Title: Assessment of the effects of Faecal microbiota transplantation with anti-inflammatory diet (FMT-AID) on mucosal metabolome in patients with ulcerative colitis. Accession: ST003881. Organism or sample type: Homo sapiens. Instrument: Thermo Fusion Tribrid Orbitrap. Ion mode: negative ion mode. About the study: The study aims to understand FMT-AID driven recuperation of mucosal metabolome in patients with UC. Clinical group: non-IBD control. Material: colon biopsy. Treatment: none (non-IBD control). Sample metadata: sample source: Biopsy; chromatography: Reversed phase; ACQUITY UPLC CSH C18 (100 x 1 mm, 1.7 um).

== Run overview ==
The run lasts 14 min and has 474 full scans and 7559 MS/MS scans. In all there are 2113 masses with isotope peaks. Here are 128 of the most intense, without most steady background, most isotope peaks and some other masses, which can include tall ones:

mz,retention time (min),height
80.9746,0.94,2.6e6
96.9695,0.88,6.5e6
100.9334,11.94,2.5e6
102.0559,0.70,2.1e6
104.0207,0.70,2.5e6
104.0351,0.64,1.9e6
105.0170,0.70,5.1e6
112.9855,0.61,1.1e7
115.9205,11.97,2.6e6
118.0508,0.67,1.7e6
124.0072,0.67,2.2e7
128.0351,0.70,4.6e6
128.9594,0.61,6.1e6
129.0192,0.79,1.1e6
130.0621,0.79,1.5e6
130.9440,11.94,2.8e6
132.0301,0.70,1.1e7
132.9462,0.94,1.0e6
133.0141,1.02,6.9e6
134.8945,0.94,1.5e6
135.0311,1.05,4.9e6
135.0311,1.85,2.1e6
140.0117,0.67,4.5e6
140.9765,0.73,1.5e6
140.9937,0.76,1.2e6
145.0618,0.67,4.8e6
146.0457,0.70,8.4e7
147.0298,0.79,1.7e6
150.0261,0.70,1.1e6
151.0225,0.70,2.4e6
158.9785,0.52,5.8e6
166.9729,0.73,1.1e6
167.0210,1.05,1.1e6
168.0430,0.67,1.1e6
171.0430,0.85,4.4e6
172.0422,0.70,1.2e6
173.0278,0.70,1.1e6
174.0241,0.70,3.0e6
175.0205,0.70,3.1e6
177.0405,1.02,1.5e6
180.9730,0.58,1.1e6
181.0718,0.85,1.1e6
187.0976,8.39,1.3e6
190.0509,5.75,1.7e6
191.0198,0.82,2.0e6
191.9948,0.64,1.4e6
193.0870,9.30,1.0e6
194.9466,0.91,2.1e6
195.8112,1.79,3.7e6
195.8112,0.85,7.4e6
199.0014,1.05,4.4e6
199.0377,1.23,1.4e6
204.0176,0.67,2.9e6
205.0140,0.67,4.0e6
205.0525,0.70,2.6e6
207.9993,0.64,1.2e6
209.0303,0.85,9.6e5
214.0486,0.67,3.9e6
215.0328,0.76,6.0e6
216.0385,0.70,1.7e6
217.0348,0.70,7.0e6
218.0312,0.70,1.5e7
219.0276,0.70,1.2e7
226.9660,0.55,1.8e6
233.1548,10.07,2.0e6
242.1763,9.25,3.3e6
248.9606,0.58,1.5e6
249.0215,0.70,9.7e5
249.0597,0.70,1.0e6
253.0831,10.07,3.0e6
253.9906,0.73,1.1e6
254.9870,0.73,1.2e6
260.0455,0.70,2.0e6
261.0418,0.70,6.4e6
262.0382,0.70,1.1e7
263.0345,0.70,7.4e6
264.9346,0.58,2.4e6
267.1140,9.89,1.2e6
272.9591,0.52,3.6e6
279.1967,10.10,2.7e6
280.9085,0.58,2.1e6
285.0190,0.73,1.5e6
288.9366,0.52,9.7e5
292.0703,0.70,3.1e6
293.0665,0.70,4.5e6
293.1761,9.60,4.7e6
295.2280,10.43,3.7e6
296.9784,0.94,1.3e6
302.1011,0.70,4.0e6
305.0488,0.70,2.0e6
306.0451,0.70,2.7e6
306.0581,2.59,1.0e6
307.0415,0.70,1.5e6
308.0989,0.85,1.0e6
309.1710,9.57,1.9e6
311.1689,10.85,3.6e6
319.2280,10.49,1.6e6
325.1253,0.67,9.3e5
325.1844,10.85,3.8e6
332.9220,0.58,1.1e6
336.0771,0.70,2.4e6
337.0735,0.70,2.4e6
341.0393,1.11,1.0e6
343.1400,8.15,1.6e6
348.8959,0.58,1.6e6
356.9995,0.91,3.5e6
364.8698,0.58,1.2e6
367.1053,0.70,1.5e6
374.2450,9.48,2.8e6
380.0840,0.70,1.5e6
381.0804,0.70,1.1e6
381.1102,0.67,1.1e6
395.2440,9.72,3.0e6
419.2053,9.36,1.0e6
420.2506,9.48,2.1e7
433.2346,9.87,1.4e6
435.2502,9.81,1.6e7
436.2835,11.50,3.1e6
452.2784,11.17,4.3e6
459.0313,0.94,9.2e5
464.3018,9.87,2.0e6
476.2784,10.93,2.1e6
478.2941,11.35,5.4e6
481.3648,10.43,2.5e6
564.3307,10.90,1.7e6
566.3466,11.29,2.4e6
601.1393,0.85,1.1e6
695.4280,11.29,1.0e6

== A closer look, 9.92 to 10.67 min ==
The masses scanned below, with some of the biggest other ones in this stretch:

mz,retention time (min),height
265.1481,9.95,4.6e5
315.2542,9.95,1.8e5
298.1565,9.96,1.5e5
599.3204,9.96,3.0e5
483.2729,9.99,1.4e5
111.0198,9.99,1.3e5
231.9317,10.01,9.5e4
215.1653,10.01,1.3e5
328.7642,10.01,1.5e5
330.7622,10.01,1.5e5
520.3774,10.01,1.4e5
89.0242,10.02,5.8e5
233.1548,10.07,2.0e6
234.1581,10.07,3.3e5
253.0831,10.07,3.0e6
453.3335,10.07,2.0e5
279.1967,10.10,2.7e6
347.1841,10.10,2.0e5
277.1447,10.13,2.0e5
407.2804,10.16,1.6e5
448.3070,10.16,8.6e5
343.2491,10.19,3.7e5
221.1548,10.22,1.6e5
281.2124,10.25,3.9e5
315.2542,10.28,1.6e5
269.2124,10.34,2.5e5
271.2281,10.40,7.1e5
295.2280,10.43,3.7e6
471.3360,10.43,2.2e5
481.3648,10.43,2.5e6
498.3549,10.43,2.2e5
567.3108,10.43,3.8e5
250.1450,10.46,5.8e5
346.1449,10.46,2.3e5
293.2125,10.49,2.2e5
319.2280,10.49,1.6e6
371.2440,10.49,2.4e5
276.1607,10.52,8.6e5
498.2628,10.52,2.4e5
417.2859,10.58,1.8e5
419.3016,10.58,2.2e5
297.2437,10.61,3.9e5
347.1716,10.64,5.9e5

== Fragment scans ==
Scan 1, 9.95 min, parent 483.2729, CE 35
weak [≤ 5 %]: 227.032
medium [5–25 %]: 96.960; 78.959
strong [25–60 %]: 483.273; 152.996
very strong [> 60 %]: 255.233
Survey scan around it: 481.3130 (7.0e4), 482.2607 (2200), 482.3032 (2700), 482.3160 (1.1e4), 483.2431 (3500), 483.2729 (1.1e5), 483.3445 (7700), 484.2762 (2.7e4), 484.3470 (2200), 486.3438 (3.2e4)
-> LPG 16:0, C22H45O9P, [M-H]-; lysophosphatidylglycerol by its class-specific fragments. The spectrum gives chain length, not branching or attachment site.

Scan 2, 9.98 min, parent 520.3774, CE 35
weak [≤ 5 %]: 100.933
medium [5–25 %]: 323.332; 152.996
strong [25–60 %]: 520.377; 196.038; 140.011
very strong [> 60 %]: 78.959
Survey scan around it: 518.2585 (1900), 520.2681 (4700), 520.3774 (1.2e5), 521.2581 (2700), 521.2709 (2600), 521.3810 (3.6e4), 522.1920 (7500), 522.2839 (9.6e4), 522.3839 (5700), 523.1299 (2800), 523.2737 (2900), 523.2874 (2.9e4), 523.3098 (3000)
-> The ion is C27H55NO6P-. Confidence 0.99. Likely class: Glycerophospholipids.

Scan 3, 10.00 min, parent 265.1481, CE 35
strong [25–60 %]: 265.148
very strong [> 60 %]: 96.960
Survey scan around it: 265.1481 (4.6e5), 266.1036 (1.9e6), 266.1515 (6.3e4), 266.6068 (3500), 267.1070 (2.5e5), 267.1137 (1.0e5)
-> [M-H]- of C12H26O4S; probably Dodecyl sulfate, CCCCCCCCCCCCOS(=O)(=O)O or a near isomer. Confidence 0.80. Likely class: Organic sulfuric acids and derivatives.

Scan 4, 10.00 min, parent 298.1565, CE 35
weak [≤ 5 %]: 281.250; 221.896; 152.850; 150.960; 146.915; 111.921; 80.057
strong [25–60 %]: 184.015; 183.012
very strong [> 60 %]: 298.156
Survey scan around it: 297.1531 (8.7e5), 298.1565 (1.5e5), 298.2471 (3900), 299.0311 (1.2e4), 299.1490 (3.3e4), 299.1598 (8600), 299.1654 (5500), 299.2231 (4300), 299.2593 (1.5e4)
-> Ion C16H25O3S-, likely [M-H]- of C16H26O3S; structure open. Confidence 0.93. Likely class: Benzene and substituted derivatives. What was isolated is the M+1 isotope of that ion.

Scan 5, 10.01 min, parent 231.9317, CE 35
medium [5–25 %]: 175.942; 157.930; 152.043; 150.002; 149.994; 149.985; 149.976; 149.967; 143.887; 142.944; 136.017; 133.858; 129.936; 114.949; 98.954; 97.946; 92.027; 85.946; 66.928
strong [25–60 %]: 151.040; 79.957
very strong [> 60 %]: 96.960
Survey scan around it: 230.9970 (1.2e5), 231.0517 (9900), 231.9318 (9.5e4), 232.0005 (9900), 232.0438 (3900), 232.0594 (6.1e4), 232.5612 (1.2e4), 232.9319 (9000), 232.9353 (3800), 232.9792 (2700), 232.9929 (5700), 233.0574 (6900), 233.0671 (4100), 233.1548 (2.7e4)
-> Likely inorganic or metal-containing ion. A better scan would help confirm this. Confidence 0.78.

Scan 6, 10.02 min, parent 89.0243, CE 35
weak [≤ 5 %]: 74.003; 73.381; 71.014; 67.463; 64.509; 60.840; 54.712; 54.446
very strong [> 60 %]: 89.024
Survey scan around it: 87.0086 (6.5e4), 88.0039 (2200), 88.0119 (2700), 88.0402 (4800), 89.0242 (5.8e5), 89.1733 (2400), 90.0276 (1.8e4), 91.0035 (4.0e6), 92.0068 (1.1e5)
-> Precursor loses H2O to 71.014. The ion is C3H5O3-. A better scan would help confirm this.

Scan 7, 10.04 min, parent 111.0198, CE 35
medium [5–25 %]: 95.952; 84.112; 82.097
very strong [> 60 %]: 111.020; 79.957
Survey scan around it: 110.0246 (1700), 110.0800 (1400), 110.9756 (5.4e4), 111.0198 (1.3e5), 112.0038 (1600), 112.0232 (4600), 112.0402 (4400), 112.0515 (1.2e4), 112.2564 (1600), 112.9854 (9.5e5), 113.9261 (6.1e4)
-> Likely inorganic or metal-containing ion. Confidence 0.65.

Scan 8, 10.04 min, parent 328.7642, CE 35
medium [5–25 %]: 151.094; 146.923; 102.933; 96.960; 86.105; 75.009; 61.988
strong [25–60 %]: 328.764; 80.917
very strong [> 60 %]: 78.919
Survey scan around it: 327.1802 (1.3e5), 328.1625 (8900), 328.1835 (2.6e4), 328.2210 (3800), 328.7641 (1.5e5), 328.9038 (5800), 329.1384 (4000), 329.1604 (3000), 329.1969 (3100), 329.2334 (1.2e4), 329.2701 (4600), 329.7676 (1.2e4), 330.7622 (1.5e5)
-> Likely inorganic or metal-containing ion. Confidence 0.80.

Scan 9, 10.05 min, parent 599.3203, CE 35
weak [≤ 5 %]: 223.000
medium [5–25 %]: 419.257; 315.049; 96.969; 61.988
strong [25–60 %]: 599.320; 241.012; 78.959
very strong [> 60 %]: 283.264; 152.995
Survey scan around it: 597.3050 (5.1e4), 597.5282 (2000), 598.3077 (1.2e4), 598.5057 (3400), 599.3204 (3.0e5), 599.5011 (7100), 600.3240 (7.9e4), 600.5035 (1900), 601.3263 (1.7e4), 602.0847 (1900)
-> LPI 18:0, C27H53O12P, [M-H]-; lysophosphatidylinositol by its class-specific fragments.

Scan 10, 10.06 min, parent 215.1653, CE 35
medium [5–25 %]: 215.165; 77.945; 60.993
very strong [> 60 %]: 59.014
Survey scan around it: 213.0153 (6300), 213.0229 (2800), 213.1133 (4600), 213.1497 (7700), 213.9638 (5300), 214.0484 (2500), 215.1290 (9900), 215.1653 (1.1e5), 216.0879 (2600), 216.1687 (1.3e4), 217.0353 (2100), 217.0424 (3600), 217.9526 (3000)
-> Ion C12H23O3-, likely [M-H]- of C12H24O3; structure open. Confidence 0.88.
Structure candidates for C12H24O3 [M-H]-, most likely first:
3-hydroxylauric acid, CCCCCCCCCC(O)CC(=O)O: 48%
other: 52%

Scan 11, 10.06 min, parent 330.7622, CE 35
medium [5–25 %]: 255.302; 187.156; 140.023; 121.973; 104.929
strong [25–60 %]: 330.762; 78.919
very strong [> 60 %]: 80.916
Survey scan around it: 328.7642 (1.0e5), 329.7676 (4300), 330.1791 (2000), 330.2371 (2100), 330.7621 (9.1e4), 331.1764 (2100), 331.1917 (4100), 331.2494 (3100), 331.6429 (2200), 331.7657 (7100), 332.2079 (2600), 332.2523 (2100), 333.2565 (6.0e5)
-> Likely inorganic or metal-containing ion. Confidence 0.80.

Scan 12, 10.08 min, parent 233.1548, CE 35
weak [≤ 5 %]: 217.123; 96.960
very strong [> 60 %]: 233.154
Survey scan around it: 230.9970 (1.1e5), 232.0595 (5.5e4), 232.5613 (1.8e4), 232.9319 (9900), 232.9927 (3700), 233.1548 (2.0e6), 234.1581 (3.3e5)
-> The ion is C15H21O2-.

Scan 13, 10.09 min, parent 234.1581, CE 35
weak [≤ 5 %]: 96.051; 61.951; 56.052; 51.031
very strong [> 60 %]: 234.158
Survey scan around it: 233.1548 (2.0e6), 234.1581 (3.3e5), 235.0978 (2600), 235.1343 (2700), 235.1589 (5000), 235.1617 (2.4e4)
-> The ion is C15H21O2-. What was isolated is the M+1 isotope of that ion.

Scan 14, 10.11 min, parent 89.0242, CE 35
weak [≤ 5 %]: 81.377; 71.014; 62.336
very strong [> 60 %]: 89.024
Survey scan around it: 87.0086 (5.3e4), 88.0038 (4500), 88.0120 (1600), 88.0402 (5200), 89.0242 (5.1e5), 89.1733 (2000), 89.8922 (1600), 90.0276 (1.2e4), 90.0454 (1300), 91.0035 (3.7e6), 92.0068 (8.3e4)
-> Precursor loses H2O to 71.014. The ion is C3H5O3-. A better scan would help confirm this.

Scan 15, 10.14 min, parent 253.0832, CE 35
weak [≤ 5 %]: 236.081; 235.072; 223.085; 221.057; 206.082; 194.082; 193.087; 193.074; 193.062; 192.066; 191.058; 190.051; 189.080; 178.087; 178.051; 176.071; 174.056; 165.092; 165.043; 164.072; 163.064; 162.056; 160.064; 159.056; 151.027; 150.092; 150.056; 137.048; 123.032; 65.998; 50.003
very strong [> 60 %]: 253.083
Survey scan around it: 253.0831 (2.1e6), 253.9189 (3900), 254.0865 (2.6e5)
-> The ion is C11H13N2O5-. Confidence 1.00. Likely class: Benzene and substituted derivatives.

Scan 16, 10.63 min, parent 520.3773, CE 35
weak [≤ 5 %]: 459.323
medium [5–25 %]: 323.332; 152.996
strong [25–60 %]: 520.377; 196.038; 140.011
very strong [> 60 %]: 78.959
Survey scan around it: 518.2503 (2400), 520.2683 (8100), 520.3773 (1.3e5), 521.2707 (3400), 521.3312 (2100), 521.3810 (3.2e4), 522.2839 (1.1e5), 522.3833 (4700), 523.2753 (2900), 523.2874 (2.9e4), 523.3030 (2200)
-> The ion is C27H55NO6P-. Confidence 0.99. Likely class: Glycerophospholipids.

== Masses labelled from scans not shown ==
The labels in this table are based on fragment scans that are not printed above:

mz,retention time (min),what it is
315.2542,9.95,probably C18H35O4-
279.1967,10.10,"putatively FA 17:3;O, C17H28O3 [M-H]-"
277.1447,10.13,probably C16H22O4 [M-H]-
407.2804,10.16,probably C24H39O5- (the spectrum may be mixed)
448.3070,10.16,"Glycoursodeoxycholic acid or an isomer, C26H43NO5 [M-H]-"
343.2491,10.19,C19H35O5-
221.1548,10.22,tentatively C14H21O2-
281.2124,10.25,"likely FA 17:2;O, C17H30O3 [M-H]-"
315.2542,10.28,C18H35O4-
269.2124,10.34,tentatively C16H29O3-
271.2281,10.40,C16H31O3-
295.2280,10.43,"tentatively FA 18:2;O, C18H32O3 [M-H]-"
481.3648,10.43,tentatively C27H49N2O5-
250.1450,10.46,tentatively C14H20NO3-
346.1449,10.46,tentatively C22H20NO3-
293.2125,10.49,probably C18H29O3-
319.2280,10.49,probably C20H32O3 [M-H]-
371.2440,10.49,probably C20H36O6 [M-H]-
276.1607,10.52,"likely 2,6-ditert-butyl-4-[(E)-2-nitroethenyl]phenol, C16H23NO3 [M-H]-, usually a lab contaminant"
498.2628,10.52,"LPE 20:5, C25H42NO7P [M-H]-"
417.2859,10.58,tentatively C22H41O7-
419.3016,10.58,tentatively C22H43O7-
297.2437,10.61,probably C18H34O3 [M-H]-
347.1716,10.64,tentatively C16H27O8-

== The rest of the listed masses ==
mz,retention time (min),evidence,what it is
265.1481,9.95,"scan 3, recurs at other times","likely Dodecyl sulfate or an isomer, C12H26O4S [M-H]-, usually a lab contaminant (perhaps background, or a peak's tail)"
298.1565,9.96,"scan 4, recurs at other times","perhaps an isotope peak of C16H25O3S- (perhaps background, or a peak's tail)"
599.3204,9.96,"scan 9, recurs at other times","LPI 18:0, C27H53O12P [M-H]- (perhaps background, or a peak's tail)"
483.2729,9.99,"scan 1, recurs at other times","LPG 16:0, C22H45O9P [M-H]- (perhaps background, or a peak's tail)"
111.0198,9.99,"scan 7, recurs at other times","probably an inorganic or metal-containing ion (perhaps background, or a peak's tail)"
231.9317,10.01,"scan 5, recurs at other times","probably an inorganic or metal-containing ion (perhaps background, or a peak's tail)"
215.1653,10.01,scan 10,probably C12H24O3 [M-H]-
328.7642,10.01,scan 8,probably an inorganic or metal-containing ion
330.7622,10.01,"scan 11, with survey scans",probably an isotope peak of 328.7642
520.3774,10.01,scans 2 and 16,C27H55NO6P-
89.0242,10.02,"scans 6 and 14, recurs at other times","probably C3H5O3- (perhaps background, or a peak's tail)"
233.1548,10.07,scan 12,probably C15H21O2-
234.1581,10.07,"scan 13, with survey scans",probably an isotope peak of 233.1548
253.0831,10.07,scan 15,C11H13N2O5-
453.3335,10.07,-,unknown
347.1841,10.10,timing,probably [M-H+HCOONa]- of the molecule that gives 279.1967 (putatively FA 17:3;O)
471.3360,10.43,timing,probably [M+Cl]- of the molecule that gives 481.3648 (tentatively C26H48N2O3)
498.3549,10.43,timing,probably [M+NO3]- of the molecule that gives 481.3648 (tentatively C26H48N2O3)
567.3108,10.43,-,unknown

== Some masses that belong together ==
- At 10.10 min, 2 masses probably come from one molecule, putatively FA 17:3;O (C17H28O3): 279.1967 [M-H]- and 347.1841 [M-H+HCOONa]-.
- At 10.43 min, 3 masses probably come from one molecule, C26H48N2O3: 481.3648 [M+HCOO]-, 471.3360 [M+Cl]- and 498.3549 [M+NO3]-.